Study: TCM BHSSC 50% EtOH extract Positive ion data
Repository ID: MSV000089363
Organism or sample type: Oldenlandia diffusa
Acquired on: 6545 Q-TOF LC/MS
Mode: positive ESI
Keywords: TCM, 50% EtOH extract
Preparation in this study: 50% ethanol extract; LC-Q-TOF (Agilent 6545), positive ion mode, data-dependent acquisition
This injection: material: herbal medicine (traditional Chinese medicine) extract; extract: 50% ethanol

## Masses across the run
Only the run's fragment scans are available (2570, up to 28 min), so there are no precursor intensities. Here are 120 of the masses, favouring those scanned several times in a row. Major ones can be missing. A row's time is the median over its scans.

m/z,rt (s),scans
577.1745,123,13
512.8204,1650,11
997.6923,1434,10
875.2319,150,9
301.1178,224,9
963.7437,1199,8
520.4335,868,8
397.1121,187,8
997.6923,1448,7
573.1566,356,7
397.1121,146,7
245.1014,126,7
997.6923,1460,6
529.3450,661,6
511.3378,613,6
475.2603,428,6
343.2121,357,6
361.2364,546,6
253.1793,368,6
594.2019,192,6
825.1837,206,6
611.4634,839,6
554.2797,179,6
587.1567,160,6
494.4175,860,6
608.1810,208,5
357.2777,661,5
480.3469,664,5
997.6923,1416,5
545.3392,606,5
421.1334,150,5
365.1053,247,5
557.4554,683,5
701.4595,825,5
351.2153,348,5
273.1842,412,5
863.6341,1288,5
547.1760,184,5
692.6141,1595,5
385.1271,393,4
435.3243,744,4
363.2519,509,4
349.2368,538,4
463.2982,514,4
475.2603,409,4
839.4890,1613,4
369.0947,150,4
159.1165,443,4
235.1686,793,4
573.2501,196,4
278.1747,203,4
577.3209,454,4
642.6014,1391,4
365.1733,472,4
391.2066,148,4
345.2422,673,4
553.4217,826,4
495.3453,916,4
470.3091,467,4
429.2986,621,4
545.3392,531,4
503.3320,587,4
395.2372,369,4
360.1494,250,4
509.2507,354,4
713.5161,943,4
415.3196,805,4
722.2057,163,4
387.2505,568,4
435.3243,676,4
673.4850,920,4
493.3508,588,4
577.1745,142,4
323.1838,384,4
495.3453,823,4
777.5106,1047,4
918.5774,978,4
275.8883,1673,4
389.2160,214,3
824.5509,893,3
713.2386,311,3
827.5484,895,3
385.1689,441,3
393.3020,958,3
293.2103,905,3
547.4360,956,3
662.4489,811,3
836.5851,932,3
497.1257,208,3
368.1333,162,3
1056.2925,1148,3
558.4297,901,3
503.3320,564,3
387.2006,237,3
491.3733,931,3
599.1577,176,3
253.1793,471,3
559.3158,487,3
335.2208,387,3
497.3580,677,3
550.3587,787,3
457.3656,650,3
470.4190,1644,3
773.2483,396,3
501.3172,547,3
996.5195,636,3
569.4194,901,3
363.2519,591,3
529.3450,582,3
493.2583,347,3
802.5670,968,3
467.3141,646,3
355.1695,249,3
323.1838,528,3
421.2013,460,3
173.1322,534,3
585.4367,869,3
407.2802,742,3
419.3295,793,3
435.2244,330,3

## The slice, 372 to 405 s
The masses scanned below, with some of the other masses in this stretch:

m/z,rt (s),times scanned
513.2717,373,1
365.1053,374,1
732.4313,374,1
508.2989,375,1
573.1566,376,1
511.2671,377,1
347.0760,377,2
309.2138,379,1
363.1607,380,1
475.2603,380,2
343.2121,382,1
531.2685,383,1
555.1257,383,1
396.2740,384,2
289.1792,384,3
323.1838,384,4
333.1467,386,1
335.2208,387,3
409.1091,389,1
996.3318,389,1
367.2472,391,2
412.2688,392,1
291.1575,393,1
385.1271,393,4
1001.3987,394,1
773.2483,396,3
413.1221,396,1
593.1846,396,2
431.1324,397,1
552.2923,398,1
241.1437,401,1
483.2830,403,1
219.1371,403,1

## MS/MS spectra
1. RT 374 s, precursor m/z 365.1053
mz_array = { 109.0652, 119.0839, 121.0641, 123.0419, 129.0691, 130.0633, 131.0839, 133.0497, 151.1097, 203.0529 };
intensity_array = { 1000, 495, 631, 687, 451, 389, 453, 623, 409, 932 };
Precursor loses C6H10O5 to 203.0529.

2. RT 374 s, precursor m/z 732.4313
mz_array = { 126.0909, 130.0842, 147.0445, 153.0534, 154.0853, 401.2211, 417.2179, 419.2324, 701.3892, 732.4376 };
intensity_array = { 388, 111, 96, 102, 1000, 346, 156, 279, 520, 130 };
Precursor loses CH5N to 701.3892.

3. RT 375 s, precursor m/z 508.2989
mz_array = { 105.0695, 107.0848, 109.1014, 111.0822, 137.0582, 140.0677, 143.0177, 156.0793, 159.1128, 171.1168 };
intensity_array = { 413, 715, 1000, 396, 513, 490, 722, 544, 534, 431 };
Small ions: 171.1168 C13H15+, 109.1014 C8H13+, 105.0695 C8H9+.

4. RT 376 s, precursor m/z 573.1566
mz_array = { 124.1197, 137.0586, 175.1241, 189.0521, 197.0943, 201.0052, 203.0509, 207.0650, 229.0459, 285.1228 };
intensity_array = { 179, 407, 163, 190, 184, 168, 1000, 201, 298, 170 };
Tentative composition C26H30NaO13+. (p = 0.54).
Fragment ions: m/z 137.0586 C8H9O2+ | m/z 189.0521 C9H10NaO3+ | m/z 203.0509 C6H12NaO6+ | m/z 207.0650 C11H11O4+ | m/z 229.0459 C11H10NaO4+ | m/z 285.1228 C19H18NaO+

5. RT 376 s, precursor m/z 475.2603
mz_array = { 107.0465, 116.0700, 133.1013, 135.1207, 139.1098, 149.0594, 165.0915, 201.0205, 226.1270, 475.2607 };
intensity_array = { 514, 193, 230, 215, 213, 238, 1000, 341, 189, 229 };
Small ions: 133.1013 C10H13+, 116.0700 C5H10NO2+.

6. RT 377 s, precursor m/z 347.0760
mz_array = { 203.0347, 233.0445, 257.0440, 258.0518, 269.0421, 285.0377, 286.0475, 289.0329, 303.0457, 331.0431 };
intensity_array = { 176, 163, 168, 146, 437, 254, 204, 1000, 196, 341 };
Formula C17H14O8, ion [M+H]+. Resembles Axillarin (COc1c(O)cc2oc(-c3ccc(O)c(O)c3)c(OC)c(=O)c2c1O) but not peak for peak; possibly an isomer.
Fragment ions: m/z 203.0347 C11H7O4+ | m/z 233.0445 C12H9O5+ | m/z 257.0440 C14H9O5+ (loss of C3H6O3) | m/z 269.0421 C15H9O5+ (loss of C2H6O3) | m/z 285.0377 C15H9O6+ (loss of C2H6O2) | m/z 289.0329 C14H9O7+ (loss of C3H6O) | m/z 331.0431 C16H11O8+ (loss of CH4)

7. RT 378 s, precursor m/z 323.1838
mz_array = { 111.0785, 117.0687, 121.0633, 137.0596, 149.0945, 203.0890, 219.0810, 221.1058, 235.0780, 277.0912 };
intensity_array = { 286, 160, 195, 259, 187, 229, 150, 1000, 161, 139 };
Tentative composition C18H27O5+. This spectrum alone may not be enough to confirm it. Much of the strong signal is not assigned to this ion.

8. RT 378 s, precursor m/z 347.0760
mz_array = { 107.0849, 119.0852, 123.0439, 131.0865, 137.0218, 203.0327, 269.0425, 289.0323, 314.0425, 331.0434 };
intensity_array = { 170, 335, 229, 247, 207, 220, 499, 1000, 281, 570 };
[M+H]+ of C17H14O8: Axillarin, COc1c(O)cc2oc(-c3ccc(O)c(O)c3)c(OC)c(=O)c2c1O, or an isomer much like it. (p = 0.94).
Fragment ions: m/z 119.0852 C9H11+ | m/z 123.0439 C7H7O2+ | m/z 131.0865 C10H11+ | m/z 137.0218 C7H5O3+ | m/z 203.0327 C11H7O4+ | m/z 269.0425 C15H9O5+ (loss of C2H6O3) | m/z 289.0323 C14H9O7+ (loss of C3H6O) | m/z 331.0434 C16H11O8+ (loss of CH4)
Candidates for C17H14O8 [M+H]+, with the chance of each: Axillarin, COc1c(O)cc2oc(-c3ccc(O)c(O)c3)c(OC)c(=O)c2c1O: 0.45 | 3',4',5,6-Tetrahydroxy-3,7-dimethoxyflavone, COc1cc2oc(-c3ccc(O)c(O)c3)c(OC)c(=O)c2c(O)c1O: 0.18 | 3',5',5,7-tetrahydroxy-3,6-dimethoxyflavone, COc1c(O)cc2oc(-c3cc(O)cc(O)c3)c(OC)c(=O)c2c1O: 0.05 | Eupatolitin, COc1cc2oc(-c3ccc(O)c(O)c3)c(O)c(=O)c2c(O)c1OC: 0.04 | something else: 0.28

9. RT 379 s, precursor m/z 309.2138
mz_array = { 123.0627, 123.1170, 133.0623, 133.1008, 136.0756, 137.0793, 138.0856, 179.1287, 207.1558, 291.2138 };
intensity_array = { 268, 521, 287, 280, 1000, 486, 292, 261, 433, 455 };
Small ions: 123.1170 C9H15+.

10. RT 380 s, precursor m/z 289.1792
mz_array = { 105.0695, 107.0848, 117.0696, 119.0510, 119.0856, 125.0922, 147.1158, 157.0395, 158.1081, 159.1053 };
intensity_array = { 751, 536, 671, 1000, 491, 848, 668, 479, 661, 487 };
Tentative composition C18H25O3+. Much of the strong signal is not assigned to this ion.

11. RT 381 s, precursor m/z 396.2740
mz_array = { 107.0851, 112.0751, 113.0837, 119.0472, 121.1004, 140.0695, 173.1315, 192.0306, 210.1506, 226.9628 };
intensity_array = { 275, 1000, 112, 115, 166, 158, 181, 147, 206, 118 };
Tentative composition C22H38NO5+. (p = 0.85).
Fragment ions: m/z 107.0851 C8H11+ | m/z 112.0751 C6H10NO+ | m/z 121.1004 C9H13+ | m/z 140.0695 C7H10NO2+ | m/z 173.1315 C13H17+

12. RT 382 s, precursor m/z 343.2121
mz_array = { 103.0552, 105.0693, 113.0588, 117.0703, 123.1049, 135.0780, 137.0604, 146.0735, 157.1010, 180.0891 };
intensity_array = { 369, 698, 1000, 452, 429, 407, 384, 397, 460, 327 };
Tentative composition C18H31O6+. Another ion of the same compound would help confirm this. (p = 0.65).
Fragment ions: m/z 103.0552 C8H7+ | m/z 105.0693 C8H9+ | m/z 113.0588 C6H9O2+ | m/z 117.0703 C9H9+ | m/z 137.0604 C8H9O2+ | m/z 157.1010 C12H13+

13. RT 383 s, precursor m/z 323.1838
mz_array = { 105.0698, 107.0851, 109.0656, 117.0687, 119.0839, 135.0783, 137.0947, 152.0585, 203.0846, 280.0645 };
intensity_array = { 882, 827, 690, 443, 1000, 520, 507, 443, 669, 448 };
Tentative composition C18H27O5+.

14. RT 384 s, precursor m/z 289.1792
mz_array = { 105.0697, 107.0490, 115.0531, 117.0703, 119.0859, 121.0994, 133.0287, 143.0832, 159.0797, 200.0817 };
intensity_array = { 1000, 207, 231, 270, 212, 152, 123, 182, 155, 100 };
Composition C18H25O3+; not identified further. (p = 0.97).
Fragment ions: m/z 105.0697 C8H9+ | m/z 107.0490 C7H7O+ | m/z 115.0531 C9H7+ | m/z 117.0703 C9H9+ | m/z 119.0859 C9H11+ | m/z 121.0994 C9H13+ | m/z 133.0287 C8H5O2+ | m/z 159.0797 C11H11O+

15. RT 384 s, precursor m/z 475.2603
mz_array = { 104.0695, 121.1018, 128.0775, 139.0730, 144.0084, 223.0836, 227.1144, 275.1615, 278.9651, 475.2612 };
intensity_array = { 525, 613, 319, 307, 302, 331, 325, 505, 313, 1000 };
Small ions: 121.1018 C9H13+, 104.0695 C4H10NO2+.

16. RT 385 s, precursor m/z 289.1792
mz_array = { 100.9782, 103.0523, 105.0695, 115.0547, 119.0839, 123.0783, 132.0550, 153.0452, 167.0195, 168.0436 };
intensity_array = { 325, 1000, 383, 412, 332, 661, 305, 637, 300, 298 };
Tentative composition C18H25O3+. Much of the strong signal is not assigned to this ion.

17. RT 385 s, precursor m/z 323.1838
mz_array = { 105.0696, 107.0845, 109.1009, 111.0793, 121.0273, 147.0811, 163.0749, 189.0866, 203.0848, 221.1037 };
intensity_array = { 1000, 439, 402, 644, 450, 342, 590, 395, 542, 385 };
Tentative composition C18H27O5+. (p = 0.57).
Fragment ions: m/z 105.0696 C8H9+ | m/z 107.0845 C8H11+ | m/z 109.1009 C8H13+ | m/z 111.0793 C7H11O+ | m/z 121.0273 C7H5O2+ | m/z 147.0811 C10H11O+ | m/z 163.0749 C10H11O2+

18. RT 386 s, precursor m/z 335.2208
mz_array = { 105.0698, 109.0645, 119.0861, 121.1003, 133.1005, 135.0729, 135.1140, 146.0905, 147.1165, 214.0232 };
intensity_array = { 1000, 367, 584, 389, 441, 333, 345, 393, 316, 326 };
C20H31O4+; most likely C20H30O4 as [M+H]+. No structure assigned. (p = 0.82).
Fragment ions: m/z 105.0698 C8H9+ | m/z 109.0645 C7H9O+ | m/z 119.0861 C9H11+ | m/z 121.1003 C9H13+ | m/z 133.1005 C10H13+ | m/z 147.1165 C11H15+

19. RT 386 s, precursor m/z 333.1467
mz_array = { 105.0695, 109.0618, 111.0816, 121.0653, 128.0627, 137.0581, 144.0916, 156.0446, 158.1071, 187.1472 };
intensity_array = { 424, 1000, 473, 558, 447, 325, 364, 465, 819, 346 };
Small ions: 121.0653 C8H9O+, 105.0695 C8H9+.

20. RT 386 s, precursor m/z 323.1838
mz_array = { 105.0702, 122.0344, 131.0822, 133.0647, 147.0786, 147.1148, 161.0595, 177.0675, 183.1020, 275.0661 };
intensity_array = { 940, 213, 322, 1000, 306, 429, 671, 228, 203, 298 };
Small ions: 105.0702 C8H9+.

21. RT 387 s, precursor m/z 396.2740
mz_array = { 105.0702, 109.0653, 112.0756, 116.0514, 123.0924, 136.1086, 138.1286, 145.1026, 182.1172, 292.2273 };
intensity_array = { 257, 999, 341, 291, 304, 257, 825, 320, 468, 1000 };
Tentative composition C22H38NO5+. (p = 0.87).
Fragment ions: m/z 105.0702 C8H9+ | m/z 109.0653 C7H9O+ | m/z 182.1172 C10H16NO2+ | m/z 292.2273 C18H30NO2+

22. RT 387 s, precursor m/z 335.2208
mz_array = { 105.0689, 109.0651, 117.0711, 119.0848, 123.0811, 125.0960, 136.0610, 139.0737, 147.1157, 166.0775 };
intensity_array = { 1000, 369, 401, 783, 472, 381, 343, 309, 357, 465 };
C20H31O4+; most likely C20H30O4 as [M+H]+. No structure assigned. (p = 0.83).
Fragment ions: m/z 105.0689 C8H9+ | m/z 109.0651 C7H9O+ | m/z 119.0848 C9H11+ | m/z 123.0811 C8H11O+ | m/z 125.0960 C8H13O+ | m/z 139.0737 C8H11O2+ | m/z 147.1157 C11H15+

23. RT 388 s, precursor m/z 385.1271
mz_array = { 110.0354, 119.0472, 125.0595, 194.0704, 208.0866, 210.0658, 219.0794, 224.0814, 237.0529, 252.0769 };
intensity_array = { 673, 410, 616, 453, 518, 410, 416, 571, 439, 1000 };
Unassigned.

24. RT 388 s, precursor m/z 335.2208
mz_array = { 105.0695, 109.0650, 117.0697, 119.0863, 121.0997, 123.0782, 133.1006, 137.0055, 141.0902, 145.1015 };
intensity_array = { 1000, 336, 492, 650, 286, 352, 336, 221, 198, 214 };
C20H31O4+; most likely C20H30O4 as [M+H]+. No structure assigned. (p = 0.83).
Fragment ions: m/z 105.0695 C8H9+ | m/z 109.0650 C7H9O+ | m/z 117.0697 C9H9+ | m/z 119.0863 C9H11+ | m/z 121.0997 C9H13+ | m/z 133.1006 C10H13+ | m/z 141.0902 C8H13O2+ | m/z 145.1015 C11H13+

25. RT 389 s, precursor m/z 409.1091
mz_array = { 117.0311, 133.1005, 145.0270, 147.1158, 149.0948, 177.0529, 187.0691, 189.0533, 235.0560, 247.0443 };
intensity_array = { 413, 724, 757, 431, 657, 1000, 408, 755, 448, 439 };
Small ions: 133.1005 C10H13+.

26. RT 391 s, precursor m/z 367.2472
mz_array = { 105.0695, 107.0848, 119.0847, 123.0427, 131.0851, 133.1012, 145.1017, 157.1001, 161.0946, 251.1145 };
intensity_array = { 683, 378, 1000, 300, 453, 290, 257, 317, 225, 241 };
Tentative composition C21H35O5+. (p = 0.85).
Fragment ions: m/z 105.0695 C8H9+ | m/z 107.0848 C8H11+ | m/z 119.0847 C9H11+ | m/z 123.0427 C7H7O2+ | m/z 131.0851 C10H11+ | m/z 133.1012 C10H13+ | m/z 145.1017 C11H13+ | m/z 157.1001 C12H13+ | m/z 161.0946 C11H13O+

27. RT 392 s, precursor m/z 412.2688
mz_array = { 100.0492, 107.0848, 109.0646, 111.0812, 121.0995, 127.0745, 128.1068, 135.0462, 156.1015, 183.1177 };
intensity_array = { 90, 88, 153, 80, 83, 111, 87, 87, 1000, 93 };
Tentative composition C22H38NO6+. (p = 0.57).
Fragment ions: m/z 107.0848 C8H11+ | m/z 109.0646 C7H9O+ | m/z 111.0812 C7H11O+ | m/z 121.0995 C9H13+ | m/z 127.0745 C7H11O2+ | m/z 128.1068 C7H14NO+ | m/z 156.1015 C8H14NO2+ | m/z 183.1177 C14H15+

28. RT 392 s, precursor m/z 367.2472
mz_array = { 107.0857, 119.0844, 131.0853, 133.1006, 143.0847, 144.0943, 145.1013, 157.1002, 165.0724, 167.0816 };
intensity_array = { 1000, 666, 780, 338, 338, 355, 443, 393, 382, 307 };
Tentative composition C21H35O5+. (p = 0.85).
Fragment ions: m/z 107.0857 C8H11+ | m/z 119.0844 C9H11+ | m/z 131.0853 C10H11+ | m/z 133.1006 C10H13+ | m/z 143.0847 C11H11+ | m/z 145.1013 C11H13+ | m/z 157.1002 C12H13+

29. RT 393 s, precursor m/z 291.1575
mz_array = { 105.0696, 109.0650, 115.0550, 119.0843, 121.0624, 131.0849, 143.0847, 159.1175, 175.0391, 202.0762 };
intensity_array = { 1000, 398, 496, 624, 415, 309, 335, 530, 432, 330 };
Tentative composition C17H23O4+. (p = 0.80).
Fragment ions: m/z 105.0696 C8H9+ | m/z 109.0650 C7H9O+ | m/z 115.0550 C9H7+ | m/z 119.0843 C9H11+ | m/z 131.0849 C10H11+ | m/z 143.0847 C11H11+ | m/z 159.1175 C12H15+ | m/z 175.0391 C10H7O3+
Candidates for C17H22O4 [M+H]+, with the chance of each: CC(=O)OC1C2CC(C)(C)CC2=C(C=O)C2(C=O)CC12C: 0.10 | something else: 0.90

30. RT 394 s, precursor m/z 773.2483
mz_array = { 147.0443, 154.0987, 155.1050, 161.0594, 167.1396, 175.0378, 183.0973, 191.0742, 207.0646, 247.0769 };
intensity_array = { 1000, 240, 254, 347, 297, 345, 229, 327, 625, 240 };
Tentative composition C34H45O20+. (p = 0.55).
Fragment ions: m/z 147.0443 C9H7O2+ | m/z 155.1050 C9H15O2+ | m/z 161.0594 C10H9O2+ | m/z 175.0378 C10H7O3+ | m/z 207.0646 C11H11O4+

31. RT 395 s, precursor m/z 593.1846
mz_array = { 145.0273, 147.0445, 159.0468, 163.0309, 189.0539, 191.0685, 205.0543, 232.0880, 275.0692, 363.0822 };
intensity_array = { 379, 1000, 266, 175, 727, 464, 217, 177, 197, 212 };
Tentative composition C28H33O14+. This scan alone may not settle the call. (p = 0.79).
Fragment ions: m/z 145.0273 C9H5O2+ | m/z 147.0445 C9H7O2+ | m/z 189.0539 C11H9O3+ | m/z 191.0685 C11H11O3+ | m/z 275.0692 C18H11O3+

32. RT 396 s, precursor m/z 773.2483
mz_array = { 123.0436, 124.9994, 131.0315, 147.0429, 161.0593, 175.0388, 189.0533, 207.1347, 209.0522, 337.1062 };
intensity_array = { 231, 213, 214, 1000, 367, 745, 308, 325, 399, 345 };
Tentative composition C34H45O20+. (p = 0.81).
Fragment ions: m/z 123.0436 C7H7O2+ | m/z 147.0429 C9H7O2+ | m/z 161.0593 C10H9O2+ | m/z 175.0388 C10H7O3+ | m/z 189.0533 C11H9O3+ | m/z 337.1062 C20H17O5+

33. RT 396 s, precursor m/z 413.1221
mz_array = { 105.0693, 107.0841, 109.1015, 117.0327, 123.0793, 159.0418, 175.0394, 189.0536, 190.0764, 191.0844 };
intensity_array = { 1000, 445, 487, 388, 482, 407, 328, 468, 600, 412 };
Small ions: 109.1015 C8H13+, 105.0693 C8H9+.

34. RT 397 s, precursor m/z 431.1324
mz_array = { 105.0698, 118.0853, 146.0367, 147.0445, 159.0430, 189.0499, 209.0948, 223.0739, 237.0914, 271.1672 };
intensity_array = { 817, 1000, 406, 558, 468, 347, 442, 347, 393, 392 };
Small ions: 118.0853 C5H12NO2+, 105.0698 C8H9+.

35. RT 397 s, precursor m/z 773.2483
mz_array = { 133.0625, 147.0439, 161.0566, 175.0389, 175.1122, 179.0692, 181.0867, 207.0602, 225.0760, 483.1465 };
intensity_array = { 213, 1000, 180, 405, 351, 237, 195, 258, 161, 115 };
Tentative composition C34H45O20+. This scan alone may not settle the call. (p = 0.80).
Fragment ions: m/z 147.0439 C9H7O2+ | m/z 175.0389 C10H7O3+ | m/z 175.1122 C12H15O+ | m/z 179.0692 C10H11O3+ | m/z 181.0867 C10H13O3+ | m/z 225.0760 C11H13O5+ | m/z 483.1465 C22H27O12+

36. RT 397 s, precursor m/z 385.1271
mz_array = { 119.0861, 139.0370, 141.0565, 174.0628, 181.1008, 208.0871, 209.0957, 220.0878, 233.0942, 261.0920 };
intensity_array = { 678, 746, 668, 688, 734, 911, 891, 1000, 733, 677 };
Tentative composition C21H21O7+. (p = 0.54).
Fragment ions: m/z 119.0861 C9H11+ | m/z 181.1008 C14H13+ | m/z 209.0957 C15H13O+ | m/z 233.0942 C17H13O+ | m/z 261.0920 C18H13O2+

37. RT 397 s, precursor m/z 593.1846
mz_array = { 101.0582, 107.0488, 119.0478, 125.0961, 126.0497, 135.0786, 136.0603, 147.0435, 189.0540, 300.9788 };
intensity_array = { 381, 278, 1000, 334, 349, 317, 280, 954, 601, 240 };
Tentative composition C28H33O14+. (p = 0.80).
Fragment ions: m/z 101.0582 C5H9O2+ | m/z 107.0488 C7H7O+ | m/z 119.0478 C8H7O+ | m/z 125.0961 C8H13O+ | m/z 135.0786 C9H11O+ | m/z 147.0435 C9H7O2+ | m/z 189.0540 C11H9O3+

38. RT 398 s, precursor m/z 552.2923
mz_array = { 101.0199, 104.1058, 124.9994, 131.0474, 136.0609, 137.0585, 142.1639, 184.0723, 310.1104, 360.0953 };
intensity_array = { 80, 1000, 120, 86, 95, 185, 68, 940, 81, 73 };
Small ions: 104.1058 C5H14NO+. Commonly read as 104.1058 (choline), though other structures fit.

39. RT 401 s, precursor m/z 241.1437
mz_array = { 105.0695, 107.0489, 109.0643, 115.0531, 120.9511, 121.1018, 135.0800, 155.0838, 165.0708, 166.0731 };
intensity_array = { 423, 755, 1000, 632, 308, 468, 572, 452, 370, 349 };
Small ions: 121.1018 C9H13+, 105.0695 C8H9+. Ranked ion formulas (unconfirmed): C13H21O4+ 0.44.

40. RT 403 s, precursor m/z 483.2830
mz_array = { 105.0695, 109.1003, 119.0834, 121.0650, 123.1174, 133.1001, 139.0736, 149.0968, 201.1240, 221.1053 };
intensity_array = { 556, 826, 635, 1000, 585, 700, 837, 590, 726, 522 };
Small ions: 123.1174 C9H15+, 105.0695 C8H9+.

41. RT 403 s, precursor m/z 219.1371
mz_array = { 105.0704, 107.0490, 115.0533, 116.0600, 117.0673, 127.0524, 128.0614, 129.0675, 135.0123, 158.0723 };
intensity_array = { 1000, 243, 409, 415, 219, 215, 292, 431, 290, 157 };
Composition C14H19O2+; not identified further. Much of the strong signal is not assigned to this ion.

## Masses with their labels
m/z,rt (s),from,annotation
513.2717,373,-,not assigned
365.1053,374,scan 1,not assigned
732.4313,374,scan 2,not assigned
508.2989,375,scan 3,not assigned
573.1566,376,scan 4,tentatively C26H30NaO13+
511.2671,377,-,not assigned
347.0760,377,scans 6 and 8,"Axillarin or an isomer, C17H14O8 [M+H]+"
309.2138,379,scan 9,not assigned
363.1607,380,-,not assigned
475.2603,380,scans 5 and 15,not assigned
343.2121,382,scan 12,tentatively C18H31O6+
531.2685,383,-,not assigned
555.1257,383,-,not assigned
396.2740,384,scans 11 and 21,tentatively C22H38NO5+
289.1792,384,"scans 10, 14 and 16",tentatively C18H25O3+ (the spectrum may be mixed)
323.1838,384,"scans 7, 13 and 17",tentatively C18H27O5+ (the spectrum may be mixed)
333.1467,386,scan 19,not assigned
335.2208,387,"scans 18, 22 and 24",probably C20H30O4 [M+H]+
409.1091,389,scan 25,not assigned
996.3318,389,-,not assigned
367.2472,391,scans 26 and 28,tentatively C21H35O5+
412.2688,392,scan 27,tentatively C22H38NO6+
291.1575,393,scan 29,tentatively C17H23O4+
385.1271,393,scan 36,tentatively C21H21O7+
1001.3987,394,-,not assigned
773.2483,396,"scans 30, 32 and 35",tentatively C34H45O20+
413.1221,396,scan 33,not assigned
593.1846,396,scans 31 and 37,tentatively C28H33O14+
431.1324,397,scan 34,not assigned
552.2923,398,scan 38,not assigned
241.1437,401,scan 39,not assigned
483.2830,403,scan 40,not assigned
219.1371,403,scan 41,probably C14H19O2+ (the spectrum may be mixed)